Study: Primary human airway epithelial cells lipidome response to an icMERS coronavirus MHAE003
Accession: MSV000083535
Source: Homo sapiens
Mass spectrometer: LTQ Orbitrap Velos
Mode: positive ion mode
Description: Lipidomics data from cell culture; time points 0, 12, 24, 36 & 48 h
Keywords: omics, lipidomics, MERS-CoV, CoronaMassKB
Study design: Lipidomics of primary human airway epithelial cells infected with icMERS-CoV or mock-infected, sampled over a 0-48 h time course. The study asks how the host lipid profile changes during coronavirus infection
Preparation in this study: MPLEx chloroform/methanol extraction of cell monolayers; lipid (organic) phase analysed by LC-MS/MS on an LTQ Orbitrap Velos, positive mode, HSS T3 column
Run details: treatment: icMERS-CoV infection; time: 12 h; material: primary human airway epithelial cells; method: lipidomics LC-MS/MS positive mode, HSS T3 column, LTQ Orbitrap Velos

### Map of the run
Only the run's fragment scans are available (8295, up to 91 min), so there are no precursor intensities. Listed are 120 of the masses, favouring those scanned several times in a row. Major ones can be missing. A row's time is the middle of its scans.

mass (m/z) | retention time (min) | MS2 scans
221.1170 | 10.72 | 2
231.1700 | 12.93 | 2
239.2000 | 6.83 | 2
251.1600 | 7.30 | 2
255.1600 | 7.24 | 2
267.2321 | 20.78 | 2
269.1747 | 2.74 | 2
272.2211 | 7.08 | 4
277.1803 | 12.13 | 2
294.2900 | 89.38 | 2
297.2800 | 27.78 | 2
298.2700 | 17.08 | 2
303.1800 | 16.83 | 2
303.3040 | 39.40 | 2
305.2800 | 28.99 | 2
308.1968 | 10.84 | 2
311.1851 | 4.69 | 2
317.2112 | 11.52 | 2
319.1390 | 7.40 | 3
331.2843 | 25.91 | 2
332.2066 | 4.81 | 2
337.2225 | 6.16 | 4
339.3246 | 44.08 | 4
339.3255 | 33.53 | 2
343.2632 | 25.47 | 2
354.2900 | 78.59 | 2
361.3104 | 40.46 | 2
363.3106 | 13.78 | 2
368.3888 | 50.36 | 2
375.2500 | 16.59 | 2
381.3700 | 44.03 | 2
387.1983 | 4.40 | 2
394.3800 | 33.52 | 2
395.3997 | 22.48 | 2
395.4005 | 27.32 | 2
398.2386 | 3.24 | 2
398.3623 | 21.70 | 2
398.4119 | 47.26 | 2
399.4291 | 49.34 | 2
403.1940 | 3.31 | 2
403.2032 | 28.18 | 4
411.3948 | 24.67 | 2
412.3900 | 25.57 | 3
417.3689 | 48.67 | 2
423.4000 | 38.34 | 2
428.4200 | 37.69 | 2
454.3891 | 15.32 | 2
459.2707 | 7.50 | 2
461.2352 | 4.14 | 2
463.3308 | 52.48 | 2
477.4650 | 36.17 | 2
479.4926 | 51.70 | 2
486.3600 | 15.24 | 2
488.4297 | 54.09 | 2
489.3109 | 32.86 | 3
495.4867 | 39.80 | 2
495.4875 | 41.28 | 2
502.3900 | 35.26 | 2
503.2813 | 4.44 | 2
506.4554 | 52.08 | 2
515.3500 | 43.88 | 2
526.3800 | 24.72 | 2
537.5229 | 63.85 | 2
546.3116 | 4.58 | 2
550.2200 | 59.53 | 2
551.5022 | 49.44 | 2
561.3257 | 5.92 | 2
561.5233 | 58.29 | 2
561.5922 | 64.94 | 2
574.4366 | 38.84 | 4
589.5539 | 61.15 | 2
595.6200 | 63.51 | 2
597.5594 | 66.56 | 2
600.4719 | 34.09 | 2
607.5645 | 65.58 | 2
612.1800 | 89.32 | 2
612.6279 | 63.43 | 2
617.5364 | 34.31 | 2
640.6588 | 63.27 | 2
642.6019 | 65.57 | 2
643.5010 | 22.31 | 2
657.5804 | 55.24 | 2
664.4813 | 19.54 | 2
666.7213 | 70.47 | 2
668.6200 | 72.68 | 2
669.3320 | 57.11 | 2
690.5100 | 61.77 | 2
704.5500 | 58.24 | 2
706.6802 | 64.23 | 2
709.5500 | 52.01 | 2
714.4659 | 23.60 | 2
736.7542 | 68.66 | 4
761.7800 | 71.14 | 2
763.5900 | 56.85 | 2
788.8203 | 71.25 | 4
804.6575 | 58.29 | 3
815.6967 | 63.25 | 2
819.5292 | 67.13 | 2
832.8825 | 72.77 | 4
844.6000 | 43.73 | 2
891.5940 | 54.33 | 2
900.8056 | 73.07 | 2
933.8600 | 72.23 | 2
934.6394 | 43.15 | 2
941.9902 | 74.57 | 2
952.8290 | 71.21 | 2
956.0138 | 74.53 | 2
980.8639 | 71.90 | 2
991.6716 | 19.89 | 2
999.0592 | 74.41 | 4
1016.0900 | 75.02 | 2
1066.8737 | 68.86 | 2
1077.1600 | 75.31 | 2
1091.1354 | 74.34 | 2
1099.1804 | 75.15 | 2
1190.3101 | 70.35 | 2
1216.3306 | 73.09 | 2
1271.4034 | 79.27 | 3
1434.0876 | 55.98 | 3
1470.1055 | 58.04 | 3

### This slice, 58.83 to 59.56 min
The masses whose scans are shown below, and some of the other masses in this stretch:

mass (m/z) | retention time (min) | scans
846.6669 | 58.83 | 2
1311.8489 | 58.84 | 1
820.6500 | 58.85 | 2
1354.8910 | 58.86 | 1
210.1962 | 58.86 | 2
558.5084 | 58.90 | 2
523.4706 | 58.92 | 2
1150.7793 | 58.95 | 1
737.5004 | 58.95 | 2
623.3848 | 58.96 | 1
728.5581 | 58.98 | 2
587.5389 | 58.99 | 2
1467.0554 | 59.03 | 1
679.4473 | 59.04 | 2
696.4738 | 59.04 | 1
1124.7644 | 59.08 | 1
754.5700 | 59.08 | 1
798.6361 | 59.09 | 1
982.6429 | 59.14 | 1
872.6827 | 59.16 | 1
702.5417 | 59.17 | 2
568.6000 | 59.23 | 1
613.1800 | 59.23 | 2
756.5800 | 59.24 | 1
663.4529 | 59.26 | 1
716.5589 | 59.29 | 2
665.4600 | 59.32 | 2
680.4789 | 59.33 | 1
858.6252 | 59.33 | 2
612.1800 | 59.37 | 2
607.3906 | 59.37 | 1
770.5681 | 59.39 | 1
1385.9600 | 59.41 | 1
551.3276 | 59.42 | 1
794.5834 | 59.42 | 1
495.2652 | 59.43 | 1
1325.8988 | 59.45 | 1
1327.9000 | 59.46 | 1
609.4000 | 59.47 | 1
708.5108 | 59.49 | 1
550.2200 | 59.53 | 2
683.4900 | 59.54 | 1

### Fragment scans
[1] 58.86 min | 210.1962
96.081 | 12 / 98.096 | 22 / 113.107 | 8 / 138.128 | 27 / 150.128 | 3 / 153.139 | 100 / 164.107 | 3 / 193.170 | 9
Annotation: C12H24N3+; most likely C12H23N3 as [M+H]+. No structure assigned.
Annotated peaks:
96.081 = C6H10N+
98.096 = C6H12N+
113.107 = C6H13N2+ (loss of C6H11N)
138.128 = C9H16N+ (loss of C3H8N2)
153.139 = C9H17N2+ (loss of C3H7N)
193.170 = C12H21N2+ (loss of NH3)

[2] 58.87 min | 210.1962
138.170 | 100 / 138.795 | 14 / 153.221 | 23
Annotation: The ion is C12H24N3+. This scan alone may not settle the call. Some main peaks are unassigned, so the spectrum may be mixed.

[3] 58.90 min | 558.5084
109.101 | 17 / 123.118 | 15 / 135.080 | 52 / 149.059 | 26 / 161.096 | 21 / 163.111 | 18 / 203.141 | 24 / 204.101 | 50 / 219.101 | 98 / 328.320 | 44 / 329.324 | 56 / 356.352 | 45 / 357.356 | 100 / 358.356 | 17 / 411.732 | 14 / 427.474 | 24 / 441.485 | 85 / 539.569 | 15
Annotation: Best ion formula, uncertain: C33H68NO5+.

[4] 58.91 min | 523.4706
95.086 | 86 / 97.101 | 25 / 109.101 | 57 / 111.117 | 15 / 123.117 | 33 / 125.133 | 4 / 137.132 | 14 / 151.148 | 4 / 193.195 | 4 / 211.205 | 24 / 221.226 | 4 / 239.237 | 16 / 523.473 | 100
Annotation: Best ion formula, uncertain: C33H63O4+.
Annotated peaks:
95.086 = C7H11+
97.101 = C7H13+
109.101 = C8H13+
111.117 = C8H15+
123.117 = C9H15+
125.133 = C9H17+
137.132 = C10H17+
151.148 = C11H19+
193.195 = C14H25+
211.205 = C14H27O+
221.226 = C16H29+
239.237 = C16H31O+
523.473 = C33H63O4+ (precursor)

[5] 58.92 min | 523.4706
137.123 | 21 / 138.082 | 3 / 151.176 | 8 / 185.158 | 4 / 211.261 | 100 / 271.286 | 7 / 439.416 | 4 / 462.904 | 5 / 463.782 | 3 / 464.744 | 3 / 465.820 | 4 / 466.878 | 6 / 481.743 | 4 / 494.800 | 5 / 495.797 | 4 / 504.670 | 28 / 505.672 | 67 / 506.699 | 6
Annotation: The ion is C33H63O4+. This scan alone may not settle the call.

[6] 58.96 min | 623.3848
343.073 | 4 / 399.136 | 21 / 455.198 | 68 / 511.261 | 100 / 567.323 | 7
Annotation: Formula candidates: C38H56O5P+, score 0.19.

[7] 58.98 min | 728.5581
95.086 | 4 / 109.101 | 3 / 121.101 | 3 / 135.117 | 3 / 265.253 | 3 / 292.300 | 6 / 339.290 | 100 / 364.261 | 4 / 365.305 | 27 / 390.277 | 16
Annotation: C41H79NO7P+; most likely C41H78NO7P as [M+H]+. No structure assigned.
Annotated peaks:
95.086 = C7H11+
292.300 = C20H38N+
339.290 = C21H39O3+
364.261 = C18H39NO4P+
365.305 = C23H41O3+
390.277 = C20H41NO4P+

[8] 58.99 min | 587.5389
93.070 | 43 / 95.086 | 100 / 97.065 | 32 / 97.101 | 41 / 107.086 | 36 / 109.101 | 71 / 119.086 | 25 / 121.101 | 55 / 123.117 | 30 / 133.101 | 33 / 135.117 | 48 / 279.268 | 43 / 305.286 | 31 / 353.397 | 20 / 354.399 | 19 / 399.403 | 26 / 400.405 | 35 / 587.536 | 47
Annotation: Best ion formula, uncertain: C39H71O3+.
Annotated peaks:
93.070 = C7H9+
95.086 = C7H11+
97.065 = C6H9O+
97.101 = C7H13+
107.086 = C8H11+
109.101 = C8H13+
119.086 = C9H11+
121.101 = C9H13+
123.117 = C9H15+
133.101 = C10H13+
135.117 = C10H15+
279.268 = C19H35O+
305.286 = C21H37O+
400.405 = C29H52+•
587.536 = C39H71O3+ (precursor)

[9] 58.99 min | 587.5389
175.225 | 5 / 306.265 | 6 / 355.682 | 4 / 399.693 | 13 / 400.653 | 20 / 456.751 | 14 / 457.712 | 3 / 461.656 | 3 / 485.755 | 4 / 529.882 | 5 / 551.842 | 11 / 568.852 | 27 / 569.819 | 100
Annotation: Reads as inorganic or metal-containing ion.

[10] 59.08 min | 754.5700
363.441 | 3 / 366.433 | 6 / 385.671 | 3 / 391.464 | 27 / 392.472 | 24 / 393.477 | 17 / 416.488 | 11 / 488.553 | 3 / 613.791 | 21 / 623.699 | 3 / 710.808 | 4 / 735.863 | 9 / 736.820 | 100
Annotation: The ion is C43H81NO7P+. This scan alone may not settle the call. Some main peaks are unassigned, so the spectrum may be mixed.

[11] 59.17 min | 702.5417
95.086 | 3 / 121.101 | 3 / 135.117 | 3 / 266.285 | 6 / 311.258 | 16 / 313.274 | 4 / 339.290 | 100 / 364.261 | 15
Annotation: C39H77NO7P+; most likely C39H76NO7P as [M+H]+. No structure assigned.
Annotated peaks:
266.285 = C18H36N+
311.258 = C19H35O3+
313.274 = C19H37O3+
339.290 = C21H39O3+
364.261 = C18H39NO4P+

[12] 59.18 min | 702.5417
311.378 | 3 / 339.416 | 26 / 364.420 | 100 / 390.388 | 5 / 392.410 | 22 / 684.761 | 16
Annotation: Best ion formula, uncertain: C39H77NO7P+. Some main peaks are unassigned, so the spectrum may be mixed.

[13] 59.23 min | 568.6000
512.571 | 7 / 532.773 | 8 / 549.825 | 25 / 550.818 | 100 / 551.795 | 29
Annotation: Reads as inorganic or metal-containing ion. This scan alone may not settle the call.

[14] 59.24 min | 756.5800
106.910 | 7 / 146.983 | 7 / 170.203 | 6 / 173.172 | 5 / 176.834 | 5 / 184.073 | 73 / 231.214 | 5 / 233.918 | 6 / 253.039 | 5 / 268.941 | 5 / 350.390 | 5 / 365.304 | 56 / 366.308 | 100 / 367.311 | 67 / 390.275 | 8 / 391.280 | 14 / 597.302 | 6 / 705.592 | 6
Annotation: Best ion formula, uncertain: C43H81NO7P+. What was isolated is the M+2 isotope of that ion.

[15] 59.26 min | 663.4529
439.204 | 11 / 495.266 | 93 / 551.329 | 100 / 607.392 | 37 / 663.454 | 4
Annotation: Likely Tris(2,4-di-tert-butylphenyl)phosphate, CC(C)(C)c1ccc(OP(=O)(Oc2ccc(C(C)(C)C)cc2C(C)(C)C)Oc2ccc(C(C)(C)C)cc2C(C)(C)C)c(C(C)(C)C)c1 (C42H63O4P, [M+H]+).
Possible structures for C42H63O4P [M+H]+ (probability):
Tris(2,4-di-tert-butylphenyl)phosphate, CC(C)(C)c1ccc(OP(=O)(Oc2ccc(C(C)(C)C)cc2C(C)(C)C)Oc2ccc(C(C)(C)C)cc2C(C)(C)C)c(C(C)(C)C)c1 (0.80)
tris(3,5-ditert-butylphenyl) phosphate, CC(C)(C)c1cc(OP(=O)(Oc2cc(C(C)(C)C)cc(C(C)(C)C)c2)Oc2cc(C(C)(C)C)cc(C(C)(C)C)c2)cc(C(C)(C)C)c1 (0.04)
not listed (0.16)
Annotated peaks:
439.204 = C26H32O4P+
495.266 = C30H40O4P+
551.329 = C34H48O4P+
607.392 = C38H56O4P+ (loss of C4H8)
663.454 = C42H64O4P+ (precursor)

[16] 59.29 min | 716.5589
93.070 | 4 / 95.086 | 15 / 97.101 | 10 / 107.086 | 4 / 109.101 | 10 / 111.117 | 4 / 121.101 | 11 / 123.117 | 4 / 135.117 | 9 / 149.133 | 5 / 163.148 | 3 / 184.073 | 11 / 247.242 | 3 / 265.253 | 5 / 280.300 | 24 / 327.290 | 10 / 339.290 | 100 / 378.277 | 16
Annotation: C40H79NO7P+; most likely C40H78NO7P as [M+H]+. No structure assigned.
Annotated peaks:
95.086 = C7H11+
97.101 = C7H13+
109.101 = C8H13+
111.117 = C8H15+
121.101 = C9H13+
123.117 = C9H15+
135.117 = C10H15+
149.133 = C11H17+
184.073 = C5H15NO4P+
265.253 = C18H33O+
280.300 = C19H38N+
327.290 = C20H39O3+
339.290 = C21H39O3+

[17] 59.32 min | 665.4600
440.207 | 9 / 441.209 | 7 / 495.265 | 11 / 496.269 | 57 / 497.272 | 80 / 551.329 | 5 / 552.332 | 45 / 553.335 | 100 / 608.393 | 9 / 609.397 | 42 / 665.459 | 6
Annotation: Best ion formula, uncertain: C42H64O4P+. What was isolated is the M+2 isotope of that ion.

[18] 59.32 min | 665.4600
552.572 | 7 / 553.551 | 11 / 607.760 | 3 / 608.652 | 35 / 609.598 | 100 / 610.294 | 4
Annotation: The ion is C42H64O4P+. What was isolated is the M+2 isotope of that ion.

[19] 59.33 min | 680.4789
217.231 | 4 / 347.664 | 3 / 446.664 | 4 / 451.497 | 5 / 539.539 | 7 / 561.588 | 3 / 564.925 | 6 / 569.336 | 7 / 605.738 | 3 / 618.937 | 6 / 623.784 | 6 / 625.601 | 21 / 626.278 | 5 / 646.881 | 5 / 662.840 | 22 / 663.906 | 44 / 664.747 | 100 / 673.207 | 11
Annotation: Best ion formula, uncertain: C42H67NO4P+. This ion alone may not settle the call. Some main peaks are unassigned, so the spectrum may be mixed.

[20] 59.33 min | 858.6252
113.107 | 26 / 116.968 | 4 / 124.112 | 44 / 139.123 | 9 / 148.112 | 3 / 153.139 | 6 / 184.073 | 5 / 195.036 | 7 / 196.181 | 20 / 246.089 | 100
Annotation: By mass alone: 153.139 C9H17N2+, 139.123 C8H15N2+, 124.112 C8H14N+, 113.107 C6H13N2+.

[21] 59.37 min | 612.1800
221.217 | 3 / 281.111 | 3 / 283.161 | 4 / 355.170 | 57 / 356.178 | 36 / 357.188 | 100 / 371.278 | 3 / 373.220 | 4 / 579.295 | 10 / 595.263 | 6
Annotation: Reads as siloxane background ion. This scan alone may not settle the call.

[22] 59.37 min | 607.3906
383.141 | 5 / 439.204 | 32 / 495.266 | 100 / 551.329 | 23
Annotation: C38H56O4P+; most likely C38H55O4P as [M+H]+. No structure assigned.
Possible structures for C38H55O4P [M+H]+ (probability):
CC(C)(C)c1ccc(OP(=O)(Oc2ccc(C(C)(C)C)cc2C(C)(C)C)Oc2ccc(C(C)(C)C)cc2C(C)(C)C)cc1 (in silico) (0.16)
(2-tert-butylphenyl) bis(2,4-ditert-butylphenyl) phosphate, CC(C)(C)c1ccc(OP(=O)(Oc2ccccc2C(C)(C)C)Oc2ccc(C(C)(C)C)cc2C(C)(C)C)c(C(C)(C)C)c1 (0.04)
not listed (0.80)
Annotated peaks:
383.141 = C22H24O4P+
439.204 = C26H32O4P+
495.266 = C30H40O4P+
551.329 = C34H48O4P+ (loss of C4H8)

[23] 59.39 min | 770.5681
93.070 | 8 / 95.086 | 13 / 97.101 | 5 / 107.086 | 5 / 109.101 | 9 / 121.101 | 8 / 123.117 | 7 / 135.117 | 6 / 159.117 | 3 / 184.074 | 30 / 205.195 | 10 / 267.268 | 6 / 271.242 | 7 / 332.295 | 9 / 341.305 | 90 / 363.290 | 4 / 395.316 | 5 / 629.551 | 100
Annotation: The ion is C43H81NO8P+.
Annotated peaks:
93.070 = C7H9+
95.086 = C7H11+
97.101 = C7H13+
107.086 = C8H11+
109.101 = C8H13+
121.101 = C9H13+
123.117 = C9H15+
135.117 = C10H15+
184.074 = C5H15NO4P+
205.195 = C15H25+
267.268 = C18H35O+
271.242 = C20H31+
332.295 = C22H38NO+
341.305 = C21H41O3+
395.316 = C24H43O4+
629.551 = C41H73O4+

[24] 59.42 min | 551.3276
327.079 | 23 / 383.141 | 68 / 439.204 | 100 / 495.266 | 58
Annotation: Tentatively bis(2,4-ditert-butylphenyl) phenyl phosphate, CC(C)(C)c1ccc(OP(=O)(Oc2ccccc2)Oc2ccc(C(C)(C)C)cc2C(C)(C)C)c(C(C)(C)C)c1 or a related isomer (C34H47O4P, [M+H]+). Class: Organic phosphoric acids and derivatives.
Possible structures for C34H47O4P [M+H]+ (probability):
bis(2,4-ditert-butylphenyl) phenyl phosphate, CC(C)(C)c1ccc(OP(=O)(Oc2ccccc2)Oc2ccc(C(C)(C)C)cc2C(C)(C)C)c(C(C)(C)C)c1 (0.34)
not listed (0.66)
Annotated peaks:
327.079 = C18H16O4P+
383.141 = C22H24O4P+
439.204 = C26H32O4P+
495.266 = C30H40O4P+ (loss of C4H8)

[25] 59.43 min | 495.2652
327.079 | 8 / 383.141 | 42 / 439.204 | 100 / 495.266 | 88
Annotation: Tentatively tris(4-tert-butylphenyl) phosphate, CC(C)(C)c1ccc(OP(=O)(Oc2ccc(C(C)(C)C)cc2)Oc2ccc(C(C)(C)C)cc2)cc1 (C30H39O4P, [M+H]+).
Possible structures for C30H39O4P [M+H]+ (probability):
tris(4-tert-butylphenyl) phosphate, CC(C)(C)c1ccc(OP(=O)(Oc2ccc(C(C)(C)C)cc2)Oc2ccc(C(C)(C)C)cc2)cc1 (0.53)
Tris(tert-butylphenyl) phosphate, CC(C)(C)c1ccccc1OP(=O)(Oc1ccccc1C(C)(C)C)Oc1ccccc1C(C)(C)C (0.09)
tris[4-(2-methylpropyl)phenyl] phosphate, CC(C)Cc1ccc(OP(=O)(Oc2ccc(CC(C)C)cc2)Oc2ccc(CC(C)C)cc2)cc1 (0.06)
not listed (0.32)
Annotated peaks:
327.079 = C18H16O4P+
383.141 = C22H24O4P+
439.204 = C26H32O4P+ (loss of C4H8)
495.266 = C30H40O4P+ (precursor)

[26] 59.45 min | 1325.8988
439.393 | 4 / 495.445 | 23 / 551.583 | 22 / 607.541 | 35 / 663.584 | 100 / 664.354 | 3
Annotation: Best ion formula, uncertain: C84H127O8P2+. This ion alone may not settle the call. Some main peaks are unassigned, so the spectrum may be mixed.

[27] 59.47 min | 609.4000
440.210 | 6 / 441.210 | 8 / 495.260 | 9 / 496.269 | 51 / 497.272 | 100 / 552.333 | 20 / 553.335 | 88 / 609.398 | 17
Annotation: Formula candidates: C34H57O9+, score 0.19.

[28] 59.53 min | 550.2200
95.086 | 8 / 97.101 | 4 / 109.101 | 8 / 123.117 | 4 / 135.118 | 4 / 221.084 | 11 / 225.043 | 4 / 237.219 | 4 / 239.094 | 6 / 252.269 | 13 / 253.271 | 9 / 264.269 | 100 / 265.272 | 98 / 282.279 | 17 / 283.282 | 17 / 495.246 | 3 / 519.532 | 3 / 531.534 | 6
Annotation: By mass alone: 109.101 C8H13+, 95.086 C7H11+.

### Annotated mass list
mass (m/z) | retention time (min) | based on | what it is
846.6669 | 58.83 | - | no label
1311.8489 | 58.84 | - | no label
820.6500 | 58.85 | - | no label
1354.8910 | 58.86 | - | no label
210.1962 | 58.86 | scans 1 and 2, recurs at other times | probably C12H23N3 [M+H]+ (perhaps background, or a peak's tail)
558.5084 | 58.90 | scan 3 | tentatively C33H68NO5+
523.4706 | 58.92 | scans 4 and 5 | tentatively C33H63O4+
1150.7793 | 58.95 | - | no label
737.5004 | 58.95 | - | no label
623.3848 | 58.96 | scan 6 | no label
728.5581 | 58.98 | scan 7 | probably C41H78NO7P [M+H]+
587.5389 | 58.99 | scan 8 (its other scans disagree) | tentatively C39H71O3+
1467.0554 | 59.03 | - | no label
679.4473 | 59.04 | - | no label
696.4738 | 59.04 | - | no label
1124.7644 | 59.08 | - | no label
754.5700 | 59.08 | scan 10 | probably C43H81NO7P+ (the spectrum may be mixed)
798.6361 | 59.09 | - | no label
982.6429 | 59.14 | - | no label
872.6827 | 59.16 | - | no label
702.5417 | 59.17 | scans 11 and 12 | probably C39H76NO7P [M+H]+
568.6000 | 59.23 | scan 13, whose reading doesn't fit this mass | no label
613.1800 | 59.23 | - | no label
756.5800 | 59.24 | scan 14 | perhaps an isotope peak of C43H81NO7P+
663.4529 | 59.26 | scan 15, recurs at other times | likely Tris(2,4-di-tert-butylphenyl)phosphate, C42H63O4P [M+H]+, usually a lab contaminant (perhaps background, or a peak's tail)
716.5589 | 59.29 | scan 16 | probably C40H78NO7P [M+H]+
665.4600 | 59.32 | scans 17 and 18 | perhaps an isotope peak of C42H64O4P+
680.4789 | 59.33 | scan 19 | tentatively C42H67NO4P+ (the spectrum may be mixed)
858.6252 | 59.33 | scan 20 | no label
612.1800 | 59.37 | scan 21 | probably a siloxane background ion
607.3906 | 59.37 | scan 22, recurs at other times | probably C38H55O4P [M+H]+ (perhaps background, or a peak's tail)
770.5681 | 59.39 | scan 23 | C43H81NO8P+
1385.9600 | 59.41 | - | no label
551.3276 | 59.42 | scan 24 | tentatively bis(2,4-ditert-butylphenyl) phenyl phosphate or an isomer, C34H47O4P [M+H]+, usually a lab contaminant
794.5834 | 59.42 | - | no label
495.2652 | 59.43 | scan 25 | tentatively tris(4-tert-butylphenyl) phosphate, C30H39O4P [M+H]+, usually a lab contaminant
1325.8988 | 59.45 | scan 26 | tentatively C84H127O8P2+ (the spectrum may be mixed)
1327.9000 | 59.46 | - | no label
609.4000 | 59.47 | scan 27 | no label
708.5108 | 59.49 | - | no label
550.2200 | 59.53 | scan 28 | no label
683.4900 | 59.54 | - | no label